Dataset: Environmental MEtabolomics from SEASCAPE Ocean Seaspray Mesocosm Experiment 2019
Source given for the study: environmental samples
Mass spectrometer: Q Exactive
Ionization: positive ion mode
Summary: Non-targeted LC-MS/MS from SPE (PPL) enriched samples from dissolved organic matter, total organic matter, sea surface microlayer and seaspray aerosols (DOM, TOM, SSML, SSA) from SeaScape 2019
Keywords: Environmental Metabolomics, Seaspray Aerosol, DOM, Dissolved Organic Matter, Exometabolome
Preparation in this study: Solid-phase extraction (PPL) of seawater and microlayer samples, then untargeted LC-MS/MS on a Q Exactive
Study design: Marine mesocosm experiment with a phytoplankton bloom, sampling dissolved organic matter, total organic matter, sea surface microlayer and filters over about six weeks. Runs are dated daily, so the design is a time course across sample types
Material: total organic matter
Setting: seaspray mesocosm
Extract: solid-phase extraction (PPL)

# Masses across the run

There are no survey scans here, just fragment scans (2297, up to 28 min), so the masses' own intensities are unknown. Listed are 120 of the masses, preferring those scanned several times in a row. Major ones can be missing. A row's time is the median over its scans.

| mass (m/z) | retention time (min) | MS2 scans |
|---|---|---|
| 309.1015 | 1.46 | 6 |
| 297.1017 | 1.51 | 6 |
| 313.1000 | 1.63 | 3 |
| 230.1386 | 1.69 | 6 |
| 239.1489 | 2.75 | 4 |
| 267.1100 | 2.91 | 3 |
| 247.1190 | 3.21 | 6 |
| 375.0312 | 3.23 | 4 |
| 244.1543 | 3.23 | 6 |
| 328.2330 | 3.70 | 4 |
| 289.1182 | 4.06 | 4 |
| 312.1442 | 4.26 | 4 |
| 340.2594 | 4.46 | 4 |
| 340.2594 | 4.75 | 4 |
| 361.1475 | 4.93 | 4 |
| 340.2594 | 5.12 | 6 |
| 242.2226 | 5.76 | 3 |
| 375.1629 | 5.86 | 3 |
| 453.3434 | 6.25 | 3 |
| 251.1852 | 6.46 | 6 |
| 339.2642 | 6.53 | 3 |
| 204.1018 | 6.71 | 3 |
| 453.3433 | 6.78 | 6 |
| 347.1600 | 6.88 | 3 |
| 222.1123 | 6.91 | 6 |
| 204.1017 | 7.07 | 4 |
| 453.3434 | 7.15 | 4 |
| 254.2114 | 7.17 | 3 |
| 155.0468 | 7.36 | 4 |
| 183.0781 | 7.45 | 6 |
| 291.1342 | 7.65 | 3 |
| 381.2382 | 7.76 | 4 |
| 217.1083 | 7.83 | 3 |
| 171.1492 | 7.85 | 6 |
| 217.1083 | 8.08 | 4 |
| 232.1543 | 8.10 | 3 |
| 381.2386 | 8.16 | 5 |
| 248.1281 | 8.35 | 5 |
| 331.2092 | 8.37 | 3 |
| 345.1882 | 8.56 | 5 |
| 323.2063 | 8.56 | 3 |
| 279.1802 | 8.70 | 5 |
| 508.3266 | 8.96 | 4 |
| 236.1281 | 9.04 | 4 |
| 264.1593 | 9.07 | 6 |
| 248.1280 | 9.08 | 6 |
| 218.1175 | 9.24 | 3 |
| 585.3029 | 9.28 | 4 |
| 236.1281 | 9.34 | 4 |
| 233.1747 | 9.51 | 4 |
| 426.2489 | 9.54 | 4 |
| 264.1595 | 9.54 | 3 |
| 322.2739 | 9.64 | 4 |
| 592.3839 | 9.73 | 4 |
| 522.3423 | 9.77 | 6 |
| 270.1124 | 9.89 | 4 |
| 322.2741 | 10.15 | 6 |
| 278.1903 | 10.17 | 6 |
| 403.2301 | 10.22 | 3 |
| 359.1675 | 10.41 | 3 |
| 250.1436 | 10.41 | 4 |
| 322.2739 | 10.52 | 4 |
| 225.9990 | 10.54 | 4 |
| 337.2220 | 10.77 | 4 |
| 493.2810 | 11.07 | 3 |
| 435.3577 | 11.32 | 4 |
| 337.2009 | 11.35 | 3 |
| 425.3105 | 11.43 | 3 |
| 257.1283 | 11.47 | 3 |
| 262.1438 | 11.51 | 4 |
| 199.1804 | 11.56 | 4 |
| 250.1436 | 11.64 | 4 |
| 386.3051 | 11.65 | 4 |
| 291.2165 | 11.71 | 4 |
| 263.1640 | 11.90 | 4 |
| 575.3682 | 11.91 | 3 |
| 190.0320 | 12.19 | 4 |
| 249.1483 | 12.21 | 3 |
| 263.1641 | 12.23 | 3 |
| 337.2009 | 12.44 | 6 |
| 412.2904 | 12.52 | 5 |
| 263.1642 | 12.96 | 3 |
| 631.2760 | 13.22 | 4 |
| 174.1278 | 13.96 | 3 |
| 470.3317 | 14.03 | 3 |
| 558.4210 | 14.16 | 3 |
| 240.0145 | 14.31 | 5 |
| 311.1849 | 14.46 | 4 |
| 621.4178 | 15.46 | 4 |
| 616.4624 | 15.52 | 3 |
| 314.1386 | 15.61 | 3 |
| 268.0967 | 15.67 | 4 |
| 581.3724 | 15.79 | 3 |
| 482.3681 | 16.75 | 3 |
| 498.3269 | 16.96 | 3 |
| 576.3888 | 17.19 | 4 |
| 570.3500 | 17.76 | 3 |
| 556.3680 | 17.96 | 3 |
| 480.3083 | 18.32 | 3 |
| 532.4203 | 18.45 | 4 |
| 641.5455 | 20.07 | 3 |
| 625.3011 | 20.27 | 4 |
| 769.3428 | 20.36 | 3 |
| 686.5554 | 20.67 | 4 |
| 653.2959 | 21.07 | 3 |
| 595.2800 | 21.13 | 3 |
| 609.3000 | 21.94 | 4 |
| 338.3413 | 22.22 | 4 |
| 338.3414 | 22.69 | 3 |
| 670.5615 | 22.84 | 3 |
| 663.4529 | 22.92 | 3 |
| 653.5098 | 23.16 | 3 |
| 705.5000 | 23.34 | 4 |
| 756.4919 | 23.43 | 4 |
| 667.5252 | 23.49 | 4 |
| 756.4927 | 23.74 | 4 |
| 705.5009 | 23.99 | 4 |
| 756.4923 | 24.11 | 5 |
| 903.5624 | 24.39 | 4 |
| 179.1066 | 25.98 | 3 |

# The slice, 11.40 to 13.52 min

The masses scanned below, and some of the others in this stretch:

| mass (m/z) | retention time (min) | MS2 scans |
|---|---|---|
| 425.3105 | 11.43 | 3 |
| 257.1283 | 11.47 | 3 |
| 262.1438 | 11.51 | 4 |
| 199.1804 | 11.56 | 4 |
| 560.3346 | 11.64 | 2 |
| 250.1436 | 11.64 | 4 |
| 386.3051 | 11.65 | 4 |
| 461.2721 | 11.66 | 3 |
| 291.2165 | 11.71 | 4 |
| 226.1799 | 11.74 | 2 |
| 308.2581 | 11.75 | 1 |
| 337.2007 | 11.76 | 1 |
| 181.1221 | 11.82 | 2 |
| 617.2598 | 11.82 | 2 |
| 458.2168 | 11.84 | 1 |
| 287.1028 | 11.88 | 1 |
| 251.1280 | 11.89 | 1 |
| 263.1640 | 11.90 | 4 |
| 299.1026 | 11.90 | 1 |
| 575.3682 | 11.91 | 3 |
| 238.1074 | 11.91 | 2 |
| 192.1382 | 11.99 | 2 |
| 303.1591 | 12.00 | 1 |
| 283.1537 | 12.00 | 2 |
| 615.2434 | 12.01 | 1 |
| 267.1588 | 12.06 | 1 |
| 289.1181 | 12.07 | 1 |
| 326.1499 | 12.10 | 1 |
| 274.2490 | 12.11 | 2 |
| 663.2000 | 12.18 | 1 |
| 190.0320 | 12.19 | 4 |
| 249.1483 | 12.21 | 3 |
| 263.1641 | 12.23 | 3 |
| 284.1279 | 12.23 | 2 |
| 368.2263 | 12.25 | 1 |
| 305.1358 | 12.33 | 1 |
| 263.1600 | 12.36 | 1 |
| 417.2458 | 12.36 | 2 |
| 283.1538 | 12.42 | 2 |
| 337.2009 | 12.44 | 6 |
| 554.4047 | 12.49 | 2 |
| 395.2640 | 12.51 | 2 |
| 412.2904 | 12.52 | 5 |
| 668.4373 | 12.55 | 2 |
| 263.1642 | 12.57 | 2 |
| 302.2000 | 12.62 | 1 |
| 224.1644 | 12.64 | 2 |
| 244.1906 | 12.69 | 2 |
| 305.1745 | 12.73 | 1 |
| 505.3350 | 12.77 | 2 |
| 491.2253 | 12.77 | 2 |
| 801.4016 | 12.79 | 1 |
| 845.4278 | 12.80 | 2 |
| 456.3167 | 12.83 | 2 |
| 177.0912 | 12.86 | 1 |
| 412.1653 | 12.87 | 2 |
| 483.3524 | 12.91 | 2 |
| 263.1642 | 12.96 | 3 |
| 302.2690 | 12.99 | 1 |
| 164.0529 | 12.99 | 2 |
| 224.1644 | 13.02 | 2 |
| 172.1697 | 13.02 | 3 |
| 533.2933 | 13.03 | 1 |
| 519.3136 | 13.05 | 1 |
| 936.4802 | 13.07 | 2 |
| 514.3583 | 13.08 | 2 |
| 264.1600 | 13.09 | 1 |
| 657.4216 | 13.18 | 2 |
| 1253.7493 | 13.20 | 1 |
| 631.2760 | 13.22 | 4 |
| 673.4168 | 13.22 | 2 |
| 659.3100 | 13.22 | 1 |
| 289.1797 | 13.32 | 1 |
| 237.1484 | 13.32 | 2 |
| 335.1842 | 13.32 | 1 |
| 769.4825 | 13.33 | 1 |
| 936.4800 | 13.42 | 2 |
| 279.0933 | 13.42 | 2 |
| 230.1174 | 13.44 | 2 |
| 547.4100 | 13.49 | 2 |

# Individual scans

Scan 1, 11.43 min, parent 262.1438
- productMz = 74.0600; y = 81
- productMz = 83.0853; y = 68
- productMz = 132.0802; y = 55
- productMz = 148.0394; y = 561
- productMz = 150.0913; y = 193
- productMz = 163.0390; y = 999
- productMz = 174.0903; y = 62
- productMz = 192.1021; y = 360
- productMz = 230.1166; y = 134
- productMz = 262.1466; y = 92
Composition C15H20NO3+; not identified further. Confidence 1.00. Class: Benzene and substituted derivatives.
Annotated peaks: 74.0600: C3H8NO+; 83.0853: C6H11+; 132.0802: C9H10N+; 148.0394: C8H6NO2+; 150.0913: C9H12NO+; 163.0390: C9H7O3+; 174.0903: C11H12NO+; 192.1021: C11H14NO2+; 230.1166: C14H16NO2+; 262.1466: precursor

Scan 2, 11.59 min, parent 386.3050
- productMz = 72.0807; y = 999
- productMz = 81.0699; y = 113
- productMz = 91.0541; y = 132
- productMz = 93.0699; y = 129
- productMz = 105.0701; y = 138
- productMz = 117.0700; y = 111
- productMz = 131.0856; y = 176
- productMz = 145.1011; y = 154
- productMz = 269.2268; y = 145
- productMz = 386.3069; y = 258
Composition C25H40NO2+; not identified further. Confidence 0.96.
Annotated peaks: 72.0807: C4H10N+; 81.0699: C6H9+; 91.0541: C7H7+; 93.0699: C7H9+; 105.0701: C8H9+; 117.0700: C9H9+; 131.0856: C10H11+; 145.1011: C11H13+; 269.2268: C20H29+; 386.3069: precursor

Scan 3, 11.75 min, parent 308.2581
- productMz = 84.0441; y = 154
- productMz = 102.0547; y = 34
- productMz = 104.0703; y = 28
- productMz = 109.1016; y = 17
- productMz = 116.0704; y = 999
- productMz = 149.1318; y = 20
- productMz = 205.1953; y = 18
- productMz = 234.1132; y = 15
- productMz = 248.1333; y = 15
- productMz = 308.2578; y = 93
Composition C19H34NO2+; not identified further. Confidence 0.99. Class: Prenol lipids.
Annotated peaks: 84.0441: C4H6NO+; 116.0704: C5H10NO2+; 308.2578: precursor

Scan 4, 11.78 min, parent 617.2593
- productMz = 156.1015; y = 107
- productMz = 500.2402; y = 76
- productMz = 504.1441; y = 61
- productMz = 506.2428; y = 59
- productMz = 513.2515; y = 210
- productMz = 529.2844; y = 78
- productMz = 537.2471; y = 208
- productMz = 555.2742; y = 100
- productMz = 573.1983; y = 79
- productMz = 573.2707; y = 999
Likely formula C33H36N4O8 ([M+H]+, ion C33H37N4O8+). Confidence 0.92. Class: Tetrapyrroles and derivatives.
Annotated peaks: 156.1015: C8H14NO2+; 506.2428: C32H32N3O3+; 513.2515: C32H35NO5+•; 573.1983: C30H29N4O8+; 573.2707: C32H37N4O6+

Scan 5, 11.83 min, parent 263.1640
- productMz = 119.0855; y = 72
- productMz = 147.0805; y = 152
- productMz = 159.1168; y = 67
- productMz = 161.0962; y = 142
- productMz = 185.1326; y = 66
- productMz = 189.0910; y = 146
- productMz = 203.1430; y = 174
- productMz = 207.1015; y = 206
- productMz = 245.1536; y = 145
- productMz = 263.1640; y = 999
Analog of Terrecyclic Acid (C=C1C(=O)CC2C3CCC(C(=O)O)C12CC3(C)C); mass difference +14.0157, +CH2. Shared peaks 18, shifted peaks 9. Formula C16H22O3, [M+H]+. Treat the relationship as a lead only.
Annotated peaks: 119.0855: C9H11+; 147.0805: C10H11O+; 159.1168: C12H15+; 161.0962: C11H13O+; 185.1326: C14H17+; 189.0910: C12H13O2+; 203.1430: C14H19O+; 207.1015: C12H15O3+; 245.1536: C16H21O2+; 263.1640: precursor

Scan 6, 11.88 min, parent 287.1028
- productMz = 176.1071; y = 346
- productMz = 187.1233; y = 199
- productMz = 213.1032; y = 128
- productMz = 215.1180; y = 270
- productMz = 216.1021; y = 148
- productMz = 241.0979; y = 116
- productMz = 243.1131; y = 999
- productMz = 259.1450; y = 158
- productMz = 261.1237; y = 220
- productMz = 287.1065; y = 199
Composition C15H15N2O4+; not identified further. Confidence 0.96.
Annotated peaks: 187.1233: C12H15N2+; 215.1180: C13H15N2O+; 216.1021: C13H14NO2+; 241.0979: C14H13N2O2+; 243.1131: C14H15N2O2+

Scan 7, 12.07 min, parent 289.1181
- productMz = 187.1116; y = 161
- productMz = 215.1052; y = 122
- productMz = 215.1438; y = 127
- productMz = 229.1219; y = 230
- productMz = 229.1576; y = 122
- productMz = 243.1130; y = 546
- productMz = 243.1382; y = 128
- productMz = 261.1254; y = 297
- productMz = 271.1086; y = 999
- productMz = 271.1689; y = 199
Neutral losses: H2O to 271.1086, CH2O2 to 243.1130. Formula: undetermined. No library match.

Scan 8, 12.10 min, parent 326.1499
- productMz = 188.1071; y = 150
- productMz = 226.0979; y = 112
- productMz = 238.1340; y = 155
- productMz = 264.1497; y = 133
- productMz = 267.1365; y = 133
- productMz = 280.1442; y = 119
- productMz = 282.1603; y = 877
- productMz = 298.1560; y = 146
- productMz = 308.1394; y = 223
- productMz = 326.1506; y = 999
Likely formula C18H19N3O3 ([M+H]+, ion C18H20N3O3+). Confidence 0.95.
Annotated peaks: 188.1071: C12H14NO+; 226.0979: C13H12N3O+; 238.1340: C15H16N3+; 264.1497: C17H18N3+; 267.1365: C16H17N3O+•; 280.1442: C17H18N3O+; 282.1603: C17H20N3O+; 308.1394: C18H18N3O2+; 326.1506: precursor

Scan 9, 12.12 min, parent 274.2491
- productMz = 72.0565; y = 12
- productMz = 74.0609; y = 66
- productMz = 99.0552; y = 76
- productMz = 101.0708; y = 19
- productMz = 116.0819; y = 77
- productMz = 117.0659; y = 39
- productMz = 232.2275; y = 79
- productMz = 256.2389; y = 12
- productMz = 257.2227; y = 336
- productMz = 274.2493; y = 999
Likely formula C14H31N3O2 ([M+H]+, ion C14H32N3O2+). Confidence 0.99.
Structure candidates for C14H31N3O2 [M+H]+, most likely first: 2-(3-decoxy-2-hydroxypropyl)guanidine, CCCCCCCCCCOCC(O)CN=C(N)N 0.48; none of these 0.52
Annotated peaks: 74.0609: C3H8NO+; 99.0552: C4H7N2O+; 101.0708: C4H9N2O+; 116.0819: C4H10N3O+; 117.0659: C4H9N2O2+; 232.2275: C13H30NO2+; 257.2227: C14H29N2O2+; 274.2493: precursor

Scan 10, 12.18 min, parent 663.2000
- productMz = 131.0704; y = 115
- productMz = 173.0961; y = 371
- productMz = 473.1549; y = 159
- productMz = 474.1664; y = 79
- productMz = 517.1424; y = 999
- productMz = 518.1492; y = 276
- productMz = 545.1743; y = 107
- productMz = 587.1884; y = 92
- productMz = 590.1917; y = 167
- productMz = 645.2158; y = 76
Neutral losses: C6H10O4 to 517.1424. Low-mass fragments fit 131.0704 C6H11O3+. Formula: undetermined. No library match.

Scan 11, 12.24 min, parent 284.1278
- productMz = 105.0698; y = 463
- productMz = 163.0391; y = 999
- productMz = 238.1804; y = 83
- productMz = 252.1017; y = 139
Likely formula C17H17NO3 ([M+H]+, ion C17H18NO3+). Confidence 1.00.
Structure candidates for C17H17NO3 [M+H]+, most likely first: methyl 2-(2-phenylethylcarbamoyl)benzoate, COC(=O)c1ccccc1C(=O)NCCc1ccccc1 0.30; 3-(3,4-dihydroxyphenyl)-N-(2-phenylethyl)prop-2-enamide, O=C(C=Cc1ccc(O)c(O)c1)NCCc1ccccc1 0.04; methyl 4-(2-phenylethylcarbamoyl)benzoate, COC(=O)c1ccc(C(=O)NCCc2ccccc2)cc1 0.04; none of these 0.62
Annotated peaks: 105.0698: C8H9+; 163.0391: C9H7O3+; 252.1017: C16H14NO2+

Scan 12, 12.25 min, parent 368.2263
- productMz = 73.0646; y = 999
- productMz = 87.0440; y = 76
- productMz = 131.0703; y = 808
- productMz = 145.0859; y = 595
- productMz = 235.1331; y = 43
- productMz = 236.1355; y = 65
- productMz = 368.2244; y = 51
Low-mass fragments fit 145.0859 C7H13O3+, 131.0703 C6H11O3+, 87.0440 C4H7O2+, 73.0646 C4H9O+. Formula candidates: C16H34NO8+, score 0.21; C20H34NO3S+, score 0.16. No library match.

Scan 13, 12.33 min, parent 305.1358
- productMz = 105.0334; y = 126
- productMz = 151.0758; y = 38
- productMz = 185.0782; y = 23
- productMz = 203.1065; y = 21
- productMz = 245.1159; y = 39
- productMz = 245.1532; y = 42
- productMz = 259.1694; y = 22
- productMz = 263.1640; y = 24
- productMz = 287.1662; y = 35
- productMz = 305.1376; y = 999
Neutral losses: C2H4O2 to 245.1159. Low-mass fragments fit 151.0758 C9H11O2+. Formula: undetermined. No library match.

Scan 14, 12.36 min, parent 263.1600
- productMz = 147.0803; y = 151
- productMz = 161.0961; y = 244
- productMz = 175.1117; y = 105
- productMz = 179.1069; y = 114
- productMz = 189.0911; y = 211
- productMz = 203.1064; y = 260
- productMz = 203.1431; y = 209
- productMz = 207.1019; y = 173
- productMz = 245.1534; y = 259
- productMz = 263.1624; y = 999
Formula: undetermined. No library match.

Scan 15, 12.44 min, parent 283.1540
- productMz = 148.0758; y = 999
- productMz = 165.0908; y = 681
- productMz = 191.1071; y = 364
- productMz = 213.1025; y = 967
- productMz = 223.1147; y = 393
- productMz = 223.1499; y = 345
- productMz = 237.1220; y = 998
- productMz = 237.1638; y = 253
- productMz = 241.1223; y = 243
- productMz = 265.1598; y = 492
Composition C15H23O5+; not identified further. This scan alone may not settle the call.

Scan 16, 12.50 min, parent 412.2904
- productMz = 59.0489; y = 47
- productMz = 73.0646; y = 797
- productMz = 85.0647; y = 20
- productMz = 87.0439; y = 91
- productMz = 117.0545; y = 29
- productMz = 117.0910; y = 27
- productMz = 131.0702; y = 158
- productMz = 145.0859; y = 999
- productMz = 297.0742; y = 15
Best ion formula, uncertain: C19H42NO8+. Confidence 0.81.
Annotated peaks: 59.0489: C3H7O+; 73.0646: C4H9O+; 87.0439: C4H7O2+; 131.0702: C6H11O3+; 145.0859: C7H13O3+

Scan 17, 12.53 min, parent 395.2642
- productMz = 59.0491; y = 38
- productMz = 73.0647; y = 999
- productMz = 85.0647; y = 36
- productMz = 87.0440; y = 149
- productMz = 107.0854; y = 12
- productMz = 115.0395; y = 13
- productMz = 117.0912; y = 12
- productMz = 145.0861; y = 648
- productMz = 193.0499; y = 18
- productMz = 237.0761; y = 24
Best ion formula, uncertain: C19H39O8+. Confidence 0.55.
Annotated peaks: 73.0647: C4H9O+; 87.0440: C4H7O2+; 145.0861: C7H13O3+

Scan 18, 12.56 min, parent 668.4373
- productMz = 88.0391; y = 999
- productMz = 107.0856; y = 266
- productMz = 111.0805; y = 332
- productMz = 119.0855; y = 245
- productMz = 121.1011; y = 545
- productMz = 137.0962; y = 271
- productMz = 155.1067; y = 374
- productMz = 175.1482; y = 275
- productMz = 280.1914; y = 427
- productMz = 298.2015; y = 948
Best ion formula, uncertain: C36H62NO10+. Confidence 0.85.
Annotated peaks: 88.0391: C3H6NO2+; 107.0856: C8H11+; 111.0805: C7H11O+; 119.0855: C9H11+; 121.1011: C9H13+; 137.0962: C9H13O+; 155.1067: C9H15O2+; 175.1482: C13H19+; 280.1914: C16H26NO3+; 298.2015: C16H28NO4+

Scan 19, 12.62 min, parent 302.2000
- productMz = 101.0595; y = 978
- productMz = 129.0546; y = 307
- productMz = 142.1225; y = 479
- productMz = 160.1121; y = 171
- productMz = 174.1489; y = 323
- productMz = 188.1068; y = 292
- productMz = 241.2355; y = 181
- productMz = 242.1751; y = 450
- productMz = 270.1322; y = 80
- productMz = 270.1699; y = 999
Low-mass fragments fit 142.1225 C8H16NO+, 101.0595 C5H9O2+. Formula: undetermined. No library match.

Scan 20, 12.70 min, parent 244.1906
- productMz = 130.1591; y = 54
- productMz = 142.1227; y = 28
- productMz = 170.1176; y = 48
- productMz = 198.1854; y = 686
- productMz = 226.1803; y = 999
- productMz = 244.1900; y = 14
[M+H]+ of C13H25NO3; best candidate, uncertain: 5-(dibutylamino)-5-oxopentanoic acid, CCCCN(CCCC)C(=O)CCCC(=O)O. Confidence 0.52. Class: Fatty Acyls.
Structure candidates for C13H25NO3 [M+H]+, most likely first: 5-(dibutylamino)-5-oxopentanoic acid, CCCCN(CCCC)C(=O)CCCC(=O)O 0.52; 5-[bis(2-methylpropyl)amino]-5-oxopentanoic acid, CC(C)CN(CC(C)C)C(=O)CCCC(=O)O 0.05; none of these 0.43
Annotated peaks: 130.1591: C8H20N+; 170.1176: C9H16NO2+; 198.1854: C12H24NO+; 226.1803: C13H24NO2+; 244.1900: precursor

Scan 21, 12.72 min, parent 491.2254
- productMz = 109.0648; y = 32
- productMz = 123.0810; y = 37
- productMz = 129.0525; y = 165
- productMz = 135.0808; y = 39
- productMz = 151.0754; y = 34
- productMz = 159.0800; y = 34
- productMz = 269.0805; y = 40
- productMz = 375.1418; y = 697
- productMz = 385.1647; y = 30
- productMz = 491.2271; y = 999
Best ion formula, uncertain: C24H36NaO9+. Confidence 0.89.
Annotated peaks: 109.0648: C7H9O+; 123.0810: C8H11O+; 129.0525: C4H10NaO3+; 135.0808: C9H11O+; 151.0754: C9H11O2+; 159.0800: C11H11O+; 269.0805: C16H13O4+; 375.1418: C18H24NaO7+; 385.1647: C22H25O6+; 491.2271: precursor

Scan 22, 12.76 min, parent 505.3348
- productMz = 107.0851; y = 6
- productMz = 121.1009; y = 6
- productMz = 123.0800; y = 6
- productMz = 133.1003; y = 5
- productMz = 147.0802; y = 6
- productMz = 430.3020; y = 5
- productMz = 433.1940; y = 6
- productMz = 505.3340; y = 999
Composition C24H50NaO9+; not identified further. This ion alone may not settle the call. Confidence 0.96.
Annotated peaks: 107.0851: C8H11+; 121.1009: C9H13+; 123.0800: C8H11O+; 133.1003: C10H13+; 147.0802: C10H11O+; 505.3340: precursor

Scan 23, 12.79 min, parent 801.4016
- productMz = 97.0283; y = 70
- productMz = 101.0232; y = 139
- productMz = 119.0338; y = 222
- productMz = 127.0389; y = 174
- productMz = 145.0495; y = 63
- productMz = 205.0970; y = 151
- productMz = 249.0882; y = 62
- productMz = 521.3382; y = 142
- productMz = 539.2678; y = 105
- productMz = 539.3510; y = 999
Low-mass fragments fit 145.0495 C6H9O4+, 127.0389 C6H7O3+, 119.0338 C4H7O4+, 101.0232 C4H5O3+, 97.0283 C5H5O2+. Formula: undetermined. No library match.

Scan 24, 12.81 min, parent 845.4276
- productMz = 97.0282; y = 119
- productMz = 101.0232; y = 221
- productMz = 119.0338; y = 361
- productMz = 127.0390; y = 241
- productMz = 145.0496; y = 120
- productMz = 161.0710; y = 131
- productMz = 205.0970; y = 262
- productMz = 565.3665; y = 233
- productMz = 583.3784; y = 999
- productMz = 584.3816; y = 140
Low-mass fragments fit 145.0496 C6H9O4+, 127.0390 C6H7O3+, 119.0338 C4H7O4+, 101.0232 C4H5O3+, 97.0282 C5H5O2+. Formula: undetermined. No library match.

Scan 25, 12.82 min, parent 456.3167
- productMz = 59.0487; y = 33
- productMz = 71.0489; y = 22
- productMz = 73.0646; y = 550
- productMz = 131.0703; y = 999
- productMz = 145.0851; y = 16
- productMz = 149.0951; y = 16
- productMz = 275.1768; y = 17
Likely formula C21H42O9 ([M+NH4]+, ion C21H46NO9+). Confidence 0.88.
Annotated peaks: 73.0646: C4H9O+; 131.0703: C6H11O3+

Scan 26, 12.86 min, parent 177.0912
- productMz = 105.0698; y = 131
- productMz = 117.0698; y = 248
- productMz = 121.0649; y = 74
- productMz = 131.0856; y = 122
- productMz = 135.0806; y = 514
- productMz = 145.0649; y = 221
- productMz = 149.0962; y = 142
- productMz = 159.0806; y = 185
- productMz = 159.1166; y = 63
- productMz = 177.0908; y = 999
Composition C11H13O2+; not identified further. Confidence 1.00.
Annotated peaks: 105.0698: C8H9+; 117.0698: C9H9+; 121.0649: C8H9O+; 131.0856: C10H11+; 135.0806: C9H11O+; 145.0649: C10H9O+; 149.0962: C10H13O+; 159.0806: C11H11O+; 177.0908: precursor

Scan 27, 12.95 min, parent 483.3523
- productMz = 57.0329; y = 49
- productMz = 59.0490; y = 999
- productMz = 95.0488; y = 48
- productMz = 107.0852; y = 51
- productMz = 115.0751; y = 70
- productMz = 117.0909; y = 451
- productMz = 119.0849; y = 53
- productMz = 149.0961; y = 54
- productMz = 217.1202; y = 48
Likely PPG (8), CC(O)COC(C)COC(C)COC(C)COC(C)COC(C)COC(C)COC(C)CO (C24H50O9, [M+H]+). Confidence 0.86. Class: Organooxygen compounds.
Structure candidates for C24H50O9 [M+H]+, most likely first: PPG (8), CC(O)COC(C)COC(C)COC(C)COC(C)COC(C)COC(C)COC(C)CO 0.86; none of these 0.14
Annotated peaks: 57.0329: C3H5O+; 59.0490: C3H7O+; 95.0488: C6H7O+; 107.0852: C8H11+; 115.0751: C6H11O2+; 117.0909: C6H13O2+; 119.0849: C9H11+; 149.0961: C10H13O+

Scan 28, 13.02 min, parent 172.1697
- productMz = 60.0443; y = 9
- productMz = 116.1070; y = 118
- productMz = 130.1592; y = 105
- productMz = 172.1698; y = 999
Likely N,N-Dibutylacetamide, CCCCN(CCCC)C(C)=O (C10H21NO, [M+H]+). Confidence 0.71.
Structure candidates for C10H21NO [M+H]+, most likely first: N,N-Dibutylacetamide, CCCCN(CCCC)C(C)=O 0.71; none of these 0.29
Annotated peaks: 60.0443: C2H6NO+; 116.1070: C6H14NO+; 130.1592: C8H20N+; 172.1698: precursor

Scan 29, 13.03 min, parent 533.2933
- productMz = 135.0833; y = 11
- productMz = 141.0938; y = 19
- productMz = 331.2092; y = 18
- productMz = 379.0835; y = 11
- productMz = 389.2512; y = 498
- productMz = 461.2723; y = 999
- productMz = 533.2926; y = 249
Likely formula C24H46O11 ([M+Na]+, ion C24H46NaO11+). Confidence 0.75.
Annotated peaks: 389.2512: C18H38NaO7+; 461.2723: C21H42NaO9+; 533.2926: precursor

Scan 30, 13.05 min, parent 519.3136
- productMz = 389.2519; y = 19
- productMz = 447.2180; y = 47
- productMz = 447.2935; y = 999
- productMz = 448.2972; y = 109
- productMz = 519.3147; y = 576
Likely formula C24H48O10 ([M+Na]+, ion C24H48NaO10+). Confidence 0.85. Class: Carboxylic acids and derivatives.
Structure candidates for C24H48O10 [M+Na]+, most likely first: CC(O)COC(C)COC(C)COC(C)COC(C)COC(C)COC(C)COCCC(=O)O 0.22; CC(O)COC(C)COC(C)COC(C)COC(C)COC(C)COC(C)COC(C)C(=O)O (in silico) 0.04; CCCCCCCOCCOCCOCCOCCOCCOCCOCCOCCC(=O)O 0.03; CC(CO)OCC(C)OCC(C)OCC(C)OCC(C)OCC(C)OCC(C)OCCC(=O)O (in silico) 0.03; none of these 0.68

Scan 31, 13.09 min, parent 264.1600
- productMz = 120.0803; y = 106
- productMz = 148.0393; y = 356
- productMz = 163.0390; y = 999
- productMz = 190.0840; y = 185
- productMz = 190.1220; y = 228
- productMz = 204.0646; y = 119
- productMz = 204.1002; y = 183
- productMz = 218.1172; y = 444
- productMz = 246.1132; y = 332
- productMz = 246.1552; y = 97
Likely formula C15H21NO3 ([M+H]+, ion C15H22NO3+). Confidence 0.92. Class: Benzene and substituted derivatives.
Structure candidates for C15H21NO3 [M+H]+, most likely first: methyl 2-(hexylcarbamoyl)benzoate, CCCCCCNC(=O)c1ccccc1C(=O)OC 0.46; none of these 0.54
Annotated peaks: 120.0803: C8H10N+; 148.0393: C8H6NO2+; 163.0390: C9H7O3+; 190.1220: C12H16NO+; 218.1172: C13H16NO2+

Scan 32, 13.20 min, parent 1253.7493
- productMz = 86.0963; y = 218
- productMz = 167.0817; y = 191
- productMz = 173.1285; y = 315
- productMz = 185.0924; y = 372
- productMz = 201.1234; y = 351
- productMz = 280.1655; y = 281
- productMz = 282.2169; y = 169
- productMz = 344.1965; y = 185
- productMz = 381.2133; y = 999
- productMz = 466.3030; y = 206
Low-mass fragments fit 173.1285 C8H17N2O2+, 167.0817 C8H11N2O2+, 86.0963 C5H12N+. Commonly read as 86.0963 (leucine or isoleucine immonium), though other structures fit. Formula: undetermined. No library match.

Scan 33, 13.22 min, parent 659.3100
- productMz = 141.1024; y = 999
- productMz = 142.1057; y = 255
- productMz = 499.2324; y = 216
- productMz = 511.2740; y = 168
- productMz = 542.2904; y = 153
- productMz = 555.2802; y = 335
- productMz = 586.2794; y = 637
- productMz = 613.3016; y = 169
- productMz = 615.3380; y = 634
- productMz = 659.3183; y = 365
Best ion formula, uncertain: C36H43N4O8+. This scan alone may not settle the call. Confidence 0.64.
Annotated peaks: 141.1024: C7H13N2O+; 542.2904: C34H40NO5+; 555.2802: C29H39N4O7+; 586.2794: C35H40NO7+; 613.3016: C35H41N4O6+

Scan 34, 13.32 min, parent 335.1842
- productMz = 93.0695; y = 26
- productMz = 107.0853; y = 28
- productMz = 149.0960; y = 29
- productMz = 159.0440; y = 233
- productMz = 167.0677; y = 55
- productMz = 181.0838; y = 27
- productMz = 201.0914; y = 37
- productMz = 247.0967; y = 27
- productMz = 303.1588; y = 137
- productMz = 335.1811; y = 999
Neutral losses: CH4O to 303.1588. Formula candidates: C19H27O5+, score 0.73. Assuming C19H27O5+: fragment formulas: 303.1588 C18H23O4+, 247.0967 C14H15O4+, 201.0914 C13H13O2+, 159.0440 C10H7O2+, 149.0960 C10H13O+, 107.0853 C8H11+, 93.0695 C7H9+. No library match.

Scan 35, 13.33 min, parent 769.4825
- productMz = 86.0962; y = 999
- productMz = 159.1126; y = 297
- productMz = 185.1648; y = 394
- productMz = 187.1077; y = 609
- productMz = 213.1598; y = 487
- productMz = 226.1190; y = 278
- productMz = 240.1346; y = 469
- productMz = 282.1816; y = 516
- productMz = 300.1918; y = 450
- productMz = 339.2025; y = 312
Likely formula C36H64N8O10 ([M+H]+, ion C36H65N8O10+). Confidence 0.94.
Annotated peaks: 86.0962: C5H12N+; 159.1126: C7H15N2O2+; 185.1648: C10H21N2O+; 187.1077: C8H15N2O3+; 213.1598: C11H21N2O2+; 226.1190: C10H16N3O3+; 240.1346: C11H18N3O3+; 282.1816: C14H24N3O3+; 300.1918: C14H26N3O4+; 339.2025: C16H27N4O4+

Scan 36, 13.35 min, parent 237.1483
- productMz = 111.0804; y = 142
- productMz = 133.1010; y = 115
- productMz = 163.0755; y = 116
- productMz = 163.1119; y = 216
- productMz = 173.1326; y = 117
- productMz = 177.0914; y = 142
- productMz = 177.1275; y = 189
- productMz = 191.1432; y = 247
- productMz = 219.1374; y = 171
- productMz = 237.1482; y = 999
Likely formula C14H20O3 ([M+H]+, ion C14H21O3+). Confidence 0.79.
Structure candidates for C14H20O3 [M+H]+, most likely first: CC(=O)C=C(C)C12OOC(C=C1C)CC2(C)C 0.08; foedanolide, CCCCC1C(=O)C(C)=C(C)C12CCC(=O)O2 0.04; none of these 0.88
Annotated peaks: 111.0804: C7H11O+; 133.1010: C10H13+; 163.0755: C10H11O2+; 163.1119: C11H15O+; 173.1326: C13H17+; 177.0914: C11H13O2+; 177.1275: C12H17O+; 191.1432: C13H19O+; 219.1374: C14H19O2+; 237.1482: precursor

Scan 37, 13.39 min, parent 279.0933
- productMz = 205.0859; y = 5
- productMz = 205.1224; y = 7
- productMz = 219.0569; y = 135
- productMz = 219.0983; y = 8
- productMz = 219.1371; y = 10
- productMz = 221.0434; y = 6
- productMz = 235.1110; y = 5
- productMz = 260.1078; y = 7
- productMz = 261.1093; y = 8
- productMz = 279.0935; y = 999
Composition C18H16OP+; not identified further.

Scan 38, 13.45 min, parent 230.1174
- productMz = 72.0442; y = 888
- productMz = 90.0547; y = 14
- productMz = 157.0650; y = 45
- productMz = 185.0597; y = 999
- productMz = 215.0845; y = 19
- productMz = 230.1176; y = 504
Likely formula C14H15NO2 ([M+H]+, ion C14H16NO2+). Confidence 1.00.
Structure candidates for C14H15NO2 [M+H]+, most likely first: Cc1oc(-c2ccccc2)cc1C(=O)N(C)C (in silico) 0.15; none of these 0.85
Annotated peaks: 72.0442: C3H6NO+; 157.0650: C11H9O+; 185.0597: C12H9O2+; 230.1176: precursor

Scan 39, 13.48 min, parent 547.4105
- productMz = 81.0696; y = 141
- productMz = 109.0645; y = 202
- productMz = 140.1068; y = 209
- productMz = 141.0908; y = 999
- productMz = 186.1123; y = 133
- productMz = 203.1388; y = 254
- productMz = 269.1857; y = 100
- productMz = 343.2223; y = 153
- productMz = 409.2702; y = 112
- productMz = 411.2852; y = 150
Likely formula C32H54N2O5 ([M+H]+, ion C32H55N2O5+). Confidence 0.79.
Annotated peaks: 81.0696: C6H9+; 109.0645: C7H9O+; 140.1068: C8H14NO+; 141.0908: C8H13O2+; 186.1123: C9H16NO3+; 203.1388: C9H19N2O3+; 269.1857: C14H25N2O3+; 343.2223: C17H31N2O5+; 409.2702: C22H37N2O5+; 411.2852: C22H39N2O5+

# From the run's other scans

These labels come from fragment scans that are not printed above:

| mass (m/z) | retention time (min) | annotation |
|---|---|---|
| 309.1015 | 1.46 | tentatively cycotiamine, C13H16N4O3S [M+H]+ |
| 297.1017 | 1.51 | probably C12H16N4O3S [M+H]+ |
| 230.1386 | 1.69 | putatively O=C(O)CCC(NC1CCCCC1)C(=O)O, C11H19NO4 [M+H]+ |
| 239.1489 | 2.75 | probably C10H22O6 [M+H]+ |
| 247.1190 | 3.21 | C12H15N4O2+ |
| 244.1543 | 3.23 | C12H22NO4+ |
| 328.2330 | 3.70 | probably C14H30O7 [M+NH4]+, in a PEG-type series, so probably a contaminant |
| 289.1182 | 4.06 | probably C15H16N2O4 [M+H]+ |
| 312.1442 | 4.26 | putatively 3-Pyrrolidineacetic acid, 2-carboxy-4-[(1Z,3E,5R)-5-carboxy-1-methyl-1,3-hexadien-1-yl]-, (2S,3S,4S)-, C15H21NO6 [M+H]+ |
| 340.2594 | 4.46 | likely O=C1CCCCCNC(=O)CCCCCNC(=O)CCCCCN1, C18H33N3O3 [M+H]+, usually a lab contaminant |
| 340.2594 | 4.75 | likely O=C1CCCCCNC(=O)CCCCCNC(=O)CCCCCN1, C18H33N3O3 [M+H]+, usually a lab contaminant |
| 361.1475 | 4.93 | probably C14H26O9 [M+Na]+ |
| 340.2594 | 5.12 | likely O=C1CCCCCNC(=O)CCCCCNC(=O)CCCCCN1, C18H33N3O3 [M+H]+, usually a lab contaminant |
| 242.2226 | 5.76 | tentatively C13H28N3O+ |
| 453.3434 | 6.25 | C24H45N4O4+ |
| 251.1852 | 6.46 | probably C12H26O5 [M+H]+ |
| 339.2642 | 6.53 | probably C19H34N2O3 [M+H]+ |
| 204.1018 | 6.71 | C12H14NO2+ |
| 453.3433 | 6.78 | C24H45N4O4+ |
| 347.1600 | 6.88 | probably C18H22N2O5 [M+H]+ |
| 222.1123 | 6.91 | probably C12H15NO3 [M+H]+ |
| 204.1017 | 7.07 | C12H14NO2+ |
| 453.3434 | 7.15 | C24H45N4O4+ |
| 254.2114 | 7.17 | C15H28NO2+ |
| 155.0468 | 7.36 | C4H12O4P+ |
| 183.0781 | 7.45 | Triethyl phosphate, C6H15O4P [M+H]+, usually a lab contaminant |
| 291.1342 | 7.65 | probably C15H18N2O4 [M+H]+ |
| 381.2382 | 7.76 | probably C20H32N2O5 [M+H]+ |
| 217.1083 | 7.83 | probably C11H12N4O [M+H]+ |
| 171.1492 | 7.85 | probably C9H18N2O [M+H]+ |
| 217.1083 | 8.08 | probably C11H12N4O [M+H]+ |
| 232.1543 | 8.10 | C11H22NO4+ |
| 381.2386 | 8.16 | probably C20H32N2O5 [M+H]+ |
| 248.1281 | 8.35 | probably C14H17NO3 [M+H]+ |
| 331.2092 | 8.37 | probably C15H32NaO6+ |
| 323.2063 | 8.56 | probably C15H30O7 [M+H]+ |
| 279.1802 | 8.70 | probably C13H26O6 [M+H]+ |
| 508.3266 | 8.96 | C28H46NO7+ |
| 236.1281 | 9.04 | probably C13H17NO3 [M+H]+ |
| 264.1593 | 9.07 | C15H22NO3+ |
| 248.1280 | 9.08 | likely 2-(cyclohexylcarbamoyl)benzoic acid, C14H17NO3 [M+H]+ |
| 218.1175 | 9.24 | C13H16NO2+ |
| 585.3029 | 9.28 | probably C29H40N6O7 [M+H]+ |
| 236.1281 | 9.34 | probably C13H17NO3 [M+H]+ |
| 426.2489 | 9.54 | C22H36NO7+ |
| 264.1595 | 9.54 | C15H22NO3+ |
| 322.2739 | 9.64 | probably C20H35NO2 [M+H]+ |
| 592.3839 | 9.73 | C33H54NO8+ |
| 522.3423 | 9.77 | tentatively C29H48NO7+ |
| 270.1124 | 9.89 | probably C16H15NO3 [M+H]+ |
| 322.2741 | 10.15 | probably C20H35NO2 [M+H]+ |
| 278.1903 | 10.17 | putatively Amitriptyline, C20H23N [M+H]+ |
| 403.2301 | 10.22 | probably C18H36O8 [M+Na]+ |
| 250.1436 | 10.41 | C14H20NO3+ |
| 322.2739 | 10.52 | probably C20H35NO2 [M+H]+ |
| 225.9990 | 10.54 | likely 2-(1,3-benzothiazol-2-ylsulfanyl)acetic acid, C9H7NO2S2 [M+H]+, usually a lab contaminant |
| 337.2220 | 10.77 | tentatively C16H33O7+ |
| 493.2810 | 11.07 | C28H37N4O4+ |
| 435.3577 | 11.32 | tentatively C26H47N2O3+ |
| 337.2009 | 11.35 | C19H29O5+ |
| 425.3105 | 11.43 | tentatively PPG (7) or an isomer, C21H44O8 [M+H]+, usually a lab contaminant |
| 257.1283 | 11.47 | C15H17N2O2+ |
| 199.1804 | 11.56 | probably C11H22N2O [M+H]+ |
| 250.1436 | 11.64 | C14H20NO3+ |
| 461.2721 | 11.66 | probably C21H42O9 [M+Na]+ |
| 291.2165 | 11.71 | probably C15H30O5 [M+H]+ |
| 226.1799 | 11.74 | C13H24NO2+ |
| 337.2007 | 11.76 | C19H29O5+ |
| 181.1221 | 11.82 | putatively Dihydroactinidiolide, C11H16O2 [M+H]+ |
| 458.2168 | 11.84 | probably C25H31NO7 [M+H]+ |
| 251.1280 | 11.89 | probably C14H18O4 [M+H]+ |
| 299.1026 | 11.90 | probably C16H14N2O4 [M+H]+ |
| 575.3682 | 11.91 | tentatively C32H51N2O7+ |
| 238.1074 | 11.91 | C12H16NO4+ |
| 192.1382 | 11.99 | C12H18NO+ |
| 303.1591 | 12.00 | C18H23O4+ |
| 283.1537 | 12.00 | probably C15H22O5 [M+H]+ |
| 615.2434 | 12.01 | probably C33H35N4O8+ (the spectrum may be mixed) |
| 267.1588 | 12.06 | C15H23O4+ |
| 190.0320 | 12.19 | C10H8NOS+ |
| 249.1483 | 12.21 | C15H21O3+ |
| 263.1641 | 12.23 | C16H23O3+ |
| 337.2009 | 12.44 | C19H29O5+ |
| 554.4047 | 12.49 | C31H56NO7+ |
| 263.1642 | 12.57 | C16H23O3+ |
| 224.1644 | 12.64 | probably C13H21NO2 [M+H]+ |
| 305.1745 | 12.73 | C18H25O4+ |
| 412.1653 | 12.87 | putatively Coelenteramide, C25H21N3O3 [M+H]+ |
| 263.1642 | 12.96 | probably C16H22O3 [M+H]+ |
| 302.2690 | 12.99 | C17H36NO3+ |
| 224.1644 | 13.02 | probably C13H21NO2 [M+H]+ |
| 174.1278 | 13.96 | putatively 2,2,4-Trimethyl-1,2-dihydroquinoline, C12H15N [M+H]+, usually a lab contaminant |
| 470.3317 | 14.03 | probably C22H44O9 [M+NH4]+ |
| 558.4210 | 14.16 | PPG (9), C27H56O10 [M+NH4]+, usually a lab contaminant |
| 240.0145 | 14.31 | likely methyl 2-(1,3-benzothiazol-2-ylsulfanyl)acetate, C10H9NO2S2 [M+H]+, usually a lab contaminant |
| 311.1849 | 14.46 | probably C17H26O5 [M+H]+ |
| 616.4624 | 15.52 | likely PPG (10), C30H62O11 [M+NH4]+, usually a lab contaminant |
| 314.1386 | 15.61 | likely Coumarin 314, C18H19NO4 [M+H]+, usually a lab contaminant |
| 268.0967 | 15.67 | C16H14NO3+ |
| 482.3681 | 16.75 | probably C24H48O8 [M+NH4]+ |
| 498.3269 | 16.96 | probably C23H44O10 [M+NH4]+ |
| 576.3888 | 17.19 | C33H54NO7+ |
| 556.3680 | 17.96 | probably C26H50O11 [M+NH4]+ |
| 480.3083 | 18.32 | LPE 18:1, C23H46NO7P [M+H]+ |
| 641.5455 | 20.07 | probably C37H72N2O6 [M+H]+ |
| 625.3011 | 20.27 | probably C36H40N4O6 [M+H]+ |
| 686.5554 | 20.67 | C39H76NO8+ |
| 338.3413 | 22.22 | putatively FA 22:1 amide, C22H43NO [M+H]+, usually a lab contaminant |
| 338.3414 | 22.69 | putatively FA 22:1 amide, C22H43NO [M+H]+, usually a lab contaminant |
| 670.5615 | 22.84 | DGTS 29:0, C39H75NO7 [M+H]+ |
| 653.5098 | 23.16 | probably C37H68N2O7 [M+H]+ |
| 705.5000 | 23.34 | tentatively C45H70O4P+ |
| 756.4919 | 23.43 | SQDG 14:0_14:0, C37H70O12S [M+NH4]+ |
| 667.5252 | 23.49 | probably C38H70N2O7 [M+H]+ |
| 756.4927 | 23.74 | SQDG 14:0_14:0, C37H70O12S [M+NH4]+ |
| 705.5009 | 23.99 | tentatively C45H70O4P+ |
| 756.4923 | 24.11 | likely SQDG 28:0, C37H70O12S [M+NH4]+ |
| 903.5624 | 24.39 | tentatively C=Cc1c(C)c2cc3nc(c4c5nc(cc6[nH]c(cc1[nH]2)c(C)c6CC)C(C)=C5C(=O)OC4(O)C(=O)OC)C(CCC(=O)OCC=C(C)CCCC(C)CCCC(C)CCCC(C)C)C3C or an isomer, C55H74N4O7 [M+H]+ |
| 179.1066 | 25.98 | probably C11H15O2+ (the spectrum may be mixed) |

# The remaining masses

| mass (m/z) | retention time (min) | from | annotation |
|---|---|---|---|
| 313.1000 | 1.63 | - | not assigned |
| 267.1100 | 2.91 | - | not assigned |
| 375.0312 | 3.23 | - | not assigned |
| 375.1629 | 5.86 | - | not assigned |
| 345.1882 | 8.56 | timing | probably [M+Na]+ of the molecule that gives 323.2063 (C15H30O7) |
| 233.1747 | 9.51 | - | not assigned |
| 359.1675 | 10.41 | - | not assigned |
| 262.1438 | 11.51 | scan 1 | C15H20NO3+ |
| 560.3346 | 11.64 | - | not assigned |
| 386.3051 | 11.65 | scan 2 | C25H40NO2+ |
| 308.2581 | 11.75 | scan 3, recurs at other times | C19H34NO2+ (perhaps background, or a peak's tail) |
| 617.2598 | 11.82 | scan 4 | probably C33H36N4O8 [M+H]+ |
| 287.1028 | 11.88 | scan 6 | C15H15N2O4+ |
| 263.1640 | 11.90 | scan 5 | probably C16H22O3 [M+H]+ |
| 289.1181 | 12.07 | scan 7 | not assigned |
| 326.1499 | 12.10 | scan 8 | probably C18H19N3O3 [M+H]+ |
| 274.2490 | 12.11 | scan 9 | probably C14H31N3O2 [M+H]+ |
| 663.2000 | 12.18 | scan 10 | not assigned |
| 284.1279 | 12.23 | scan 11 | probably C17H17NO3 [M+H]+ |
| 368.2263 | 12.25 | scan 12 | not assigned |
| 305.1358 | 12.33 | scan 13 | not assigned |
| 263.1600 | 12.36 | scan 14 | not assigned |
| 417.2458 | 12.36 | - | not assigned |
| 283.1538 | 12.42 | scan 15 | probably C15H23O5+ |
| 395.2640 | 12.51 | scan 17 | tentatively C19H39O8+ |
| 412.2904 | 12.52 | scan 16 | tentatively C19H42NO8+ |
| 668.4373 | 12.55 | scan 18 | tentatively C36H62NO10+ |
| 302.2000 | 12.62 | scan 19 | not assigned |
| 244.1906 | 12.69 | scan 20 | tentatively 5-(dibutylamino)-5-oxopentanoic acid, C13H25NO3 [M+H]+ |
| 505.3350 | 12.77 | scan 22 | probably C24H50NaO9+ |
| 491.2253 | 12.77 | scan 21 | tentatively C24H36NaO9+ |
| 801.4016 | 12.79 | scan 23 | not assigned |
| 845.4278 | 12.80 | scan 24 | not assigned |
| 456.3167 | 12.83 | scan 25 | probably C21H42O9 [M+NH4]+ |
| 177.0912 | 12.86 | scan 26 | C11H13O2+ |
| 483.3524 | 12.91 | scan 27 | likely PPG (8), C24H50O9 [M+H]+, usually a lab contaminant |
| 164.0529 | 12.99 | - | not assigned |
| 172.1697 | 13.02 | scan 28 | likely N,N-Dibutylacetamide, C10H21NO [M+H]+, usually a lab contaminant |
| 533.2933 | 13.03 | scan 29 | probably C24H46O11 [M+Na]+ |
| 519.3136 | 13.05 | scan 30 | probably C24H48O10 [M+Na]+ |
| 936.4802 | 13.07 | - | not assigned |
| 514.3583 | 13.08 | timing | probably [M+NH4]+ of the molecule that gives 519.3136 (C24H48O10) |
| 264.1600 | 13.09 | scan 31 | probably C15H21NO3 [M+H]+ |
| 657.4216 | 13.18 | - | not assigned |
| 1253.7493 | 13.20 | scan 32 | not assigned |
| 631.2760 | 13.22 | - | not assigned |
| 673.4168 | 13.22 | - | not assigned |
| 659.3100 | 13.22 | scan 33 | tentatively C36H43N4O8+ |
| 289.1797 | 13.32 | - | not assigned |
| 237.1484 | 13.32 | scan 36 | probably C14H20O3 [M+H]+ |
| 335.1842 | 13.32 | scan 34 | not assigned |
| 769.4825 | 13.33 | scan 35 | probably C36H64N8O10 [M+H]+ |
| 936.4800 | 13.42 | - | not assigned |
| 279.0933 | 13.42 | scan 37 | probably C18H16OP+ |
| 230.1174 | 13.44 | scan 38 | probably C14H15NO2 [M+H]+ |
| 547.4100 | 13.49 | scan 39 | probably C32H54N2O5 [M+H]+ |
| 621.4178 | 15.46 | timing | probably [M+Na]+ of the molecule that gives 616.4624 (likely PPG (10)), usually a lab contaminant |
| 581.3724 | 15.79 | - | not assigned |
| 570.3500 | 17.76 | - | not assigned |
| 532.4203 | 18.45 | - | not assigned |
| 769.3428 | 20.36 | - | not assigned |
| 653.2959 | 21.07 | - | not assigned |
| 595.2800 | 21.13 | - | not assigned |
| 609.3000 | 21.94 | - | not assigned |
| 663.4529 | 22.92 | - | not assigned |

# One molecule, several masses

- At 8.56 min, 2 masses probably come from one molecule, C15H30O7: 323.2063 [M+H]+ and 345.1882 [M+Na]+.
- At 13.05 min, 2 masses probably come from one molecule, C24H48O10: 519.3136 [M+Na]+ and 514.3583 [M+NH4]+.
- At 15.52 min, 2 masses probably come from one molecule, likely PPG (10) (C30H62O11), usually a lab contaminant: 616.4624 [M+NH4]+ and 621.4178 [M+Na]+.